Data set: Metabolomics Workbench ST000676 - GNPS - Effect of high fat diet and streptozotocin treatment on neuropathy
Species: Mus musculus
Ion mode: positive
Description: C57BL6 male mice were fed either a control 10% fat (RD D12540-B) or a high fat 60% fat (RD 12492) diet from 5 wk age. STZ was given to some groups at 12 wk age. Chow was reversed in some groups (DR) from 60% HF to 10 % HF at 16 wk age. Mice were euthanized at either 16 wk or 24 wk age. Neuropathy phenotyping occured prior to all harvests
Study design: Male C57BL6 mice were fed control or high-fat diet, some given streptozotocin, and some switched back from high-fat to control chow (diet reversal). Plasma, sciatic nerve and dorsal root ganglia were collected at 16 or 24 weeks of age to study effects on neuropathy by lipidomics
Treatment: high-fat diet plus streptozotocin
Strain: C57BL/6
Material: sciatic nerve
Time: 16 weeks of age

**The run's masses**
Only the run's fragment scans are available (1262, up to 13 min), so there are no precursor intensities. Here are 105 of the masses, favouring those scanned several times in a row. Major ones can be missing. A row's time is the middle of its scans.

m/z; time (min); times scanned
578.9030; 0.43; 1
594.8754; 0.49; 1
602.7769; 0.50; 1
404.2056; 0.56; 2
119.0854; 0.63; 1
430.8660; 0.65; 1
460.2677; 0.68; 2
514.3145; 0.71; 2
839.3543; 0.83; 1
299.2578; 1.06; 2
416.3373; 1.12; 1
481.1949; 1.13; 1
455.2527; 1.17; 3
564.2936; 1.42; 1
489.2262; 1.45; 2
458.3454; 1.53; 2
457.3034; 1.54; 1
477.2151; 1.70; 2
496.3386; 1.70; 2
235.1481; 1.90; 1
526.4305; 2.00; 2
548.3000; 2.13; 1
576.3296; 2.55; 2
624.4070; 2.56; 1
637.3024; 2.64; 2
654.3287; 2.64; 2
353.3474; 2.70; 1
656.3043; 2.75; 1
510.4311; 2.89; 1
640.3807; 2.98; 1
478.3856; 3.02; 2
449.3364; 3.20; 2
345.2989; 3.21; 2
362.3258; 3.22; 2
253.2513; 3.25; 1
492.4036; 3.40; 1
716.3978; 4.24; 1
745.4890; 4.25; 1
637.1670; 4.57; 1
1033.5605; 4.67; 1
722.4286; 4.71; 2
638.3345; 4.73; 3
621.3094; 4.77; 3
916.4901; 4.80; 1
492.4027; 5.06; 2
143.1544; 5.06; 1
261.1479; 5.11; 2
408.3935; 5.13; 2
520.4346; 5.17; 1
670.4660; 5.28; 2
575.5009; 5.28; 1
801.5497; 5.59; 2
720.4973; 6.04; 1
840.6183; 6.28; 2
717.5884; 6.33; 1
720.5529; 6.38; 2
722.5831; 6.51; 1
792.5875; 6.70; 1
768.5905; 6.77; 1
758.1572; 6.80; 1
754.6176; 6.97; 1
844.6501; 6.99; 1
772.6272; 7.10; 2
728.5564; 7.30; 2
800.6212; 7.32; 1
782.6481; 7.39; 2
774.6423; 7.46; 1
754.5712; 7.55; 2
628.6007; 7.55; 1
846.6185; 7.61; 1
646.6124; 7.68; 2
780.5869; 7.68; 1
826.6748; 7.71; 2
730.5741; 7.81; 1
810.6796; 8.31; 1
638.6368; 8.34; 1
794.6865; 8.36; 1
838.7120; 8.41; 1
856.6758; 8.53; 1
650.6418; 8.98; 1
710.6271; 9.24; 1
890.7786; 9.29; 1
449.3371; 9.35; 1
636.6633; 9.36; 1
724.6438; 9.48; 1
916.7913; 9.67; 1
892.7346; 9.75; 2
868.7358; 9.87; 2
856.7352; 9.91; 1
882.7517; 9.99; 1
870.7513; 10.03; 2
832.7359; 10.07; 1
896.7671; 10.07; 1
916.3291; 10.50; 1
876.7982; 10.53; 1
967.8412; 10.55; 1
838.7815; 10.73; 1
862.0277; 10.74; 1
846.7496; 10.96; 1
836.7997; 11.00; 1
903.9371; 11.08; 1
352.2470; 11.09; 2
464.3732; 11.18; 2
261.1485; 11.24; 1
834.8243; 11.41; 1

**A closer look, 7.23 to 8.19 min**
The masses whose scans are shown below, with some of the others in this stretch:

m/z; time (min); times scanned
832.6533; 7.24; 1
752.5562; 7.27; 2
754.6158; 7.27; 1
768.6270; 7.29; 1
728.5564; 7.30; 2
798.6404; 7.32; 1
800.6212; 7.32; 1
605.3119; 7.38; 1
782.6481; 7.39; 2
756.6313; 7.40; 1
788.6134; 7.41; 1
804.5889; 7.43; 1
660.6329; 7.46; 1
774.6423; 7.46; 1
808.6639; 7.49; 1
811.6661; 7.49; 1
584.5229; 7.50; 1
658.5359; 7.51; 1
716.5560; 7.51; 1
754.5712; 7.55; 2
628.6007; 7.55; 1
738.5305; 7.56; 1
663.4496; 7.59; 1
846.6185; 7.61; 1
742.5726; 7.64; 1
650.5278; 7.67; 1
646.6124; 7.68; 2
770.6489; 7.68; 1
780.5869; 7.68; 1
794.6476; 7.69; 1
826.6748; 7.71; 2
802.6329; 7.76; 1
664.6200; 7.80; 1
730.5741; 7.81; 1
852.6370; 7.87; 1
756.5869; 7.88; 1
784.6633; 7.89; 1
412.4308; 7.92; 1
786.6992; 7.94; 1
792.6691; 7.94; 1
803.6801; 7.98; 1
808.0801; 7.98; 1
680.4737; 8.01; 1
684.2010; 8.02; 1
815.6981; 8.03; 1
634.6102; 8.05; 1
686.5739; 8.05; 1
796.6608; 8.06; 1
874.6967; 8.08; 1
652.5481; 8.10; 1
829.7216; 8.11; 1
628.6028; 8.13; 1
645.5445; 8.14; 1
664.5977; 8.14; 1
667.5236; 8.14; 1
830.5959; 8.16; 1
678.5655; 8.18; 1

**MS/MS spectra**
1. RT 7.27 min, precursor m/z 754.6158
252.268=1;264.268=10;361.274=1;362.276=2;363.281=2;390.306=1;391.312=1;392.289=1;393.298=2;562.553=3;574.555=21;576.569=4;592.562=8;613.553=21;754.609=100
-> Fragments are those of a hexosylceramide. Mass fits HexCer 18:1;O2/20:1, C44H83NO8, as [M+H]+.
Peak assignments:
- 252.268: C17H34N+
- 264.268: C18H34N+
- 361.274: C23H37O3+
- 393.298: C24H41O4+
- 562.553: C37H72NO2+
- 574.555: C38H72NO2+
- 576.569: C38H74NO2+
- 592.562: C38H74NO3+
- 613.553: C41H73O3+
- 754.609: C44H84NO8+ precursor

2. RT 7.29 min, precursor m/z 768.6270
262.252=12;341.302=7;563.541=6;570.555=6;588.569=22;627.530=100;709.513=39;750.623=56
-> Best ion formula, uncertain: C45H86NO8+. A better scan would help confirm this.

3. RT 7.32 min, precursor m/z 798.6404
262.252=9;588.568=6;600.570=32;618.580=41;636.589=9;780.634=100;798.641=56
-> Ion C46H88NO9+, likely [M+H]+ of C46H87NO9; structure open. Estimated probability 0.99. Likely class: Sphingolipids.
Peak assignments:
- 262.252: C18H32N+
- 588.568: C39H74NO2+
- 600.570: C40H74NO2+
- 618.580: C40H76NO3+
- 636.589: C40H78NO4+
- 780.634: C46H86NO8+
- 798.641: C46H88NO9+ precursor

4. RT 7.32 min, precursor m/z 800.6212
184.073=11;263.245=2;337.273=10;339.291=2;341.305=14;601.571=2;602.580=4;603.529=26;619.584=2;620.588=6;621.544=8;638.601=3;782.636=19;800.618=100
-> The fragments point to monogalactosyldiacylglycerol: MGDG 18:0_18:2, C45H82O10, [M+NH4]+. Chain lengths come from the fragments; sn-positions and double-bond positions are open.
Peak assignments:
- 337.273: C21H37O3+
- 341.305: C21H41O3+
- 601.571: C44H73+
- 602.580: C44H74+•
- 620.588: C44H76O+•
- 621.544: C39H73O5+
- 638.601: C44H78O2+•
- 800.618: C45H86NO10+ precursor

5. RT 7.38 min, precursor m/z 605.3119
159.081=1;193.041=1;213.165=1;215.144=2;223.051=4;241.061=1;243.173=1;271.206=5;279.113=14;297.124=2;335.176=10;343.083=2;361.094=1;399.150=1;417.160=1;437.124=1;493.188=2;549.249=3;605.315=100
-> Putatively Bis (2,4-di-tert-butylphenyl) pentaerythritol diphosphite (C33H50O6P2, [M+H]+): CC(C)(C)c1ccc(OP2OCC3(CO2)COP(Oc2ccc(C(C)(C)C)cc2C(C)(C)C)OC3)c(C(C)(C)C)c1.
Peak assignments:
- 223.051: C11H12O3P+
- 243.173: C17H23O+
- 271.206: C19H27O+
- 335.176: C19H28O3P+
- 605.315: C33H51O6P2+ precursor

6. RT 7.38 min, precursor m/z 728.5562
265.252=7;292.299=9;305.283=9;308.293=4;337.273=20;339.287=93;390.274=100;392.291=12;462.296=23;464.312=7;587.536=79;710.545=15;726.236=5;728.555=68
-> Ion C41H79NO7P+, likely [M+H]+ of C41H78NO7P; structure open. Estimated probability 0.96. Likely class: Glycerophospholipids.
Peak assignments:
- 265.252: C18H33O+
- 292.299: C20H38N+
- 305.283: C21H37O+
- 308.293: C20H38NO+
- 337.273: C21H37O3+
- 339.287: C21H39O3+
- 390.274: C20H41NO4P+
- 392.291: C20H43NO4P+
- 462.296: C23H45NO6P+
- 464.312: C23H47NO6P+
- 587.536: C39H71O3+
- 710.545: C41H77NO6P+
- 728.555: C41H79NO7P+ precursor

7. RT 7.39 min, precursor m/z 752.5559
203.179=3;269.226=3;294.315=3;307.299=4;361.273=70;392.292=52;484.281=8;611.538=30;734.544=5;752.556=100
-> Lipid PE O-38:5 (C43H78NO7P, [M+H]+); chains and positions are not fixed. Estimated probability 0.99.
Peak assignments:
- 203.179: C15H23+
- 269.226: C20H29+
- 294.315: C20H40N+
- 307.299: C21H39O+
- 361.273: C23H37O3+
- 484.281: C25H43NO6P+
- 611.538: C41H71O3+
- 734.544: C43H77NO6P+
- 752.556: C43H79NO7P+ precursor

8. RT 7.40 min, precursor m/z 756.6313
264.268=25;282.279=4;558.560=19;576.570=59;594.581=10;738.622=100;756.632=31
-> Ion C44H86NO8+, likely [M+H]+ of C44H85NO8; structure open. Estimated probability 0.97. Likely class: Sphingolipids.
Peak assignments:
- 264.268: C18H34N+
- 282.279: C18H36NO+
- 558.560: C38H72NO+
- 576.570: C38H74NO2+
- 594.581: C38H76NO3+
- 738.622: C44H84NO7+
- 756.632: C44H86NO8+ precursor

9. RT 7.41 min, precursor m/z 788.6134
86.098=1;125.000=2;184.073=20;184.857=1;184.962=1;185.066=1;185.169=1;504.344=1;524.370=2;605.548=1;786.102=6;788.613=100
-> Fragments are those of a phosphatidylcholine. Mass fits PC 36:1, C44H86NO8P, as [M+H]+.
Peak assignments:
- 125.000: C2H6O4P+
- 184.073: C5H15NO4P+
- 504.344: C26H51NO6P+
- 524.370: C26H55NO7P+
- 605.548: C39H73O4+
- 788.613: C44H87NO8P+ precursor

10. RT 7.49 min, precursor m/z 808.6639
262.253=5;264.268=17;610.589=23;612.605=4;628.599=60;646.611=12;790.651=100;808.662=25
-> Ion C48H90NO8+, likely [M+H]+ of C48H89NO8; structure open. Estimated probability 0.99. Likely class: Sphingolipids.
Peak assignments:
- 262.253: C18H32N+
- 264.268: C18H34N+
- 610.589: C42H76NO+
- 612.605: C42H78NO+
- 628.599: C42H78NO2+
- 646.611: C42H80NO3+
- 790.651: C48H88NO7+
- 808.662: C48H90NO8+ precursor

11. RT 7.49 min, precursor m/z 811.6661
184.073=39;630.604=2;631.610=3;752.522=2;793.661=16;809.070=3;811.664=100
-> SM 42:3;O2, C47H91N2O6P, [M+H]+; sphingomyelin by its class-specific fragments.
Peak assignments:
- 184.073: C5H15NO4P+
- 631.610: C41H79N2O2+
- 793.661: C47H90N2O5P+
- 811.664: C47H92N2O6P+ precursor

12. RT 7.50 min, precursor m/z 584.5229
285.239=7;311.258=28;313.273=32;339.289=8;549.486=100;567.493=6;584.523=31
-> Fragments are those of a diacylglycerol. Mass fits DG 16:0_16:1, C35H66O5, as [M+NH4]+.
Peak assignments:
- 311.258: C19H35O3+
- 313.273: C19H37O3+
- 339.289: C21H39O3+
- 549.486: C35H65O4+
- 584.523: C35H70NO5+ precursor

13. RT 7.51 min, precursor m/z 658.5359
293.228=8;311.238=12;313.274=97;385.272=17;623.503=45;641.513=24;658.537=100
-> diacylglycerol; DG 16:0_22:6; C41H68O5; [M+NH4]+.
Peak assignments:
- 313.274: C19H37O3+
- 385.272: C25H37O3+
- 623.503: C41H67O4+
- 641.513: C41H69O5+
- 658.537: C41H72NO5+ precursor

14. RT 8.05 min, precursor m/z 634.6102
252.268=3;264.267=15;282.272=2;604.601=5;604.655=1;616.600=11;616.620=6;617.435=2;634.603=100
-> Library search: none. No confident formula. Neutral losses: H2O to 616.600, CH2O to 604.601.

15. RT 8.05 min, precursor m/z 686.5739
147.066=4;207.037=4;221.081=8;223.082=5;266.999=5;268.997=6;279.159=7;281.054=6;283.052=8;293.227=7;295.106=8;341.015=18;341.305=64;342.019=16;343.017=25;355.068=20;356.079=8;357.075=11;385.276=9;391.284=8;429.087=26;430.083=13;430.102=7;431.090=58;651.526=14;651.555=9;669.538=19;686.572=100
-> Ion C43H76NO5+, likely [M+NH4]+ of C43H72O5; structure open.

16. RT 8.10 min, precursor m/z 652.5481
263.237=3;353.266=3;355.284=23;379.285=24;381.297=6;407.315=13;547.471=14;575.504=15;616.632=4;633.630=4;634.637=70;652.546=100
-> The ion is C39H74NO6+. Estimated probability 0.95.
Peak assignments:
- 263.237: C18H31O+
- 353.266: C21H37O4+
- 355.284: C21H39O4+
- 379.285: C23H39O4+
- 407.315: C25H43O4+
- 547.471: C35H63O4+
- 575.504: C37H67O4+
- 652.546: C39H74NO6+ precursor

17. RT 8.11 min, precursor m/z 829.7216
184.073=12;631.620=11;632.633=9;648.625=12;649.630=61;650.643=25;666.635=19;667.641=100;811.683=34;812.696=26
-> Best ion formula, uncertain: C48H97N2O8+. Another ion of the same compound would help confirm this. Estimated probability 0.66.
Peak assignments:
- 632.633: C42H82NO2+
- 648.625: C42H82NO3+
- 649.630: C46H81O+
- 650.643: C42H84NO3+
- 666.635: C42H84NO4+
- 667.641: C46H83O2+
- 812.696: C48H94NO8+

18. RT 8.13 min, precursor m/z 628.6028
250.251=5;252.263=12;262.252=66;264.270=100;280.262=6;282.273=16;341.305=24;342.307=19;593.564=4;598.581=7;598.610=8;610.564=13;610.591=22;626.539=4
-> Level 3: Cer 42:3;O2 | C42H79NO3 | [M+H-H2O]+. Only the total of carbons and double bonds is known.
Peak assignments:
- 262.252: C18H32N+
- 280.262: C18H34NO+
- 593.564: C42H73O+
- 610.564: C42H74O2+•
- 610.591: C42H76NO+

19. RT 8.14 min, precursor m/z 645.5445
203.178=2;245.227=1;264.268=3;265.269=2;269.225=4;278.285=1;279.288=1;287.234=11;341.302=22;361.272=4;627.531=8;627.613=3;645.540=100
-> Best ion formula, uncertain: C41H73O5+. Another ion of the same compound would help confirm this.

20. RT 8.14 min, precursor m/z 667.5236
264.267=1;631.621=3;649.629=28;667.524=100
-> Reads as inorganic or metal-containing ion. Estimated probability 0.80.

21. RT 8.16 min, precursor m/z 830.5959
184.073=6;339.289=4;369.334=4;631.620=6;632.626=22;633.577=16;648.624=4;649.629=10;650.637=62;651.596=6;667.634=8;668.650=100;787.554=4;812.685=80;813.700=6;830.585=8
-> Best ion formula, uncertain: C47H86NNaO7P+. Another ion of the same compound would help confirm this.

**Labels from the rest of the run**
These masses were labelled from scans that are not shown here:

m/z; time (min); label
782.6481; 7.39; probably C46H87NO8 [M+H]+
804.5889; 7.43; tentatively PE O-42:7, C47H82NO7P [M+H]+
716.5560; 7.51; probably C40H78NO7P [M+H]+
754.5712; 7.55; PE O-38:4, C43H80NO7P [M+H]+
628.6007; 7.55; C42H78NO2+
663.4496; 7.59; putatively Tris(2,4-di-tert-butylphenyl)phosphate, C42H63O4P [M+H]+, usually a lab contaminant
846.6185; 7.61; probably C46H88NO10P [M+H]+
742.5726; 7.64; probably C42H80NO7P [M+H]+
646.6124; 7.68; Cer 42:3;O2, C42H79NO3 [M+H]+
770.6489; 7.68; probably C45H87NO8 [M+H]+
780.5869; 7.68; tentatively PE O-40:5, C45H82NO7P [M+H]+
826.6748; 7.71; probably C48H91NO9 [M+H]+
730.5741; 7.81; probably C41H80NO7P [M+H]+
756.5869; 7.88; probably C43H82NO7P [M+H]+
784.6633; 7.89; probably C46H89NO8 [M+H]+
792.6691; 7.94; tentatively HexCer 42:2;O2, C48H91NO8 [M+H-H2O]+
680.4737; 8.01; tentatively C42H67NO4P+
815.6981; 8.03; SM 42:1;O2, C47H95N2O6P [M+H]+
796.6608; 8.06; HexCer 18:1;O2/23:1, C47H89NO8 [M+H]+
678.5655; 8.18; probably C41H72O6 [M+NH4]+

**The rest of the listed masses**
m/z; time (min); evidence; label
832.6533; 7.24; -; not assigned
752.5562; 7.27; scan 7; PE O-38:5, C43H78NO7P [M+H]+
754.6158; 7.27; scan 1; HexCer 18:1;O2/20:1, C44H83NO8 [M+H]+
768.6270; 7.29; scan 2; tentatively C45H86NO8+
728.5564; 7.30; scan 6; probably C41H78NO7P [M+H]+
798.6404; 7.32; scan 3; probably C46H87NO9 [M+H]+
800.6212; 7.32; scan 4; MGDG 18:0_18:2, C45H82O10 [M+NH4]+
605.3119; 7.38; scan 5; putatively Bis (2,4-di-tert-butylphenyl) pentaerythritol diphosphite, C33H50O6P2 [M+H]+, usually a lab contaminant
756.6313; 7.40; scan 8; probably C44H85NO8 [M+H]+
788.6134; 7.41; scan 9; PC 36:1, C44H86NO8P [M+H]+
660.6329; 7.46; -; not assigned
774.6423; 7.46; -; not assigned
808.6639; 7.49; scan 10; probably C48H89NO8 [M+H]+
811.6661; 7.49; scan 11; SM 42:3;O2, C47H91N2O6P [M+H]+
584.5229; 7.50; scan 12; DG 16:0_16:1, C35H66O5 [M+NH4]+
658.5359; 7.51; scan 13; DG 16:0_22:6, C41H68O5 [M+NH4]+
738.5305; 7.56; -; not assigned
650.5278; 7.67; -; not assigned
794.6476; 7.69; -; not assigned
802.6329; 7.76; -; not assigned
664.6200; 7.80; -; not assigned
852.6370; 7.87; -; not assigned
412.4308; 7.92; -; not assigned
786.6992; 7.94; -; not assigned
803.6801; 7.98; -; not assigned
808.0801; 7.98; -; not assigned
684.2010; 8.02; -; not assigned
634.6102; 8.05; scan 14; not assigned
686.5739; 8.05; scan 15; probably C43H72O5 [M+NH4]+
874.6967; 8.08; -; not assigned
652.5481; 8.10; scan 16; C39H74NO6+
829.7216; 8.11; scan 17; tentatively C48H97N2O8+
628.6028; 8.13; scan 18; Cer 42:3;O2, C42H79NO3 [M+H-H2O]+
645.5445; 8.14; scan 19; tentatively C41H73O5+
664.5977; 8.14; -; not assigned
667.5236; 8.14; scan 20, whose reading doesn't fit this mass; not assigned
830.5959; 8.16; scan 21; tentatively C47H86NNaO7P+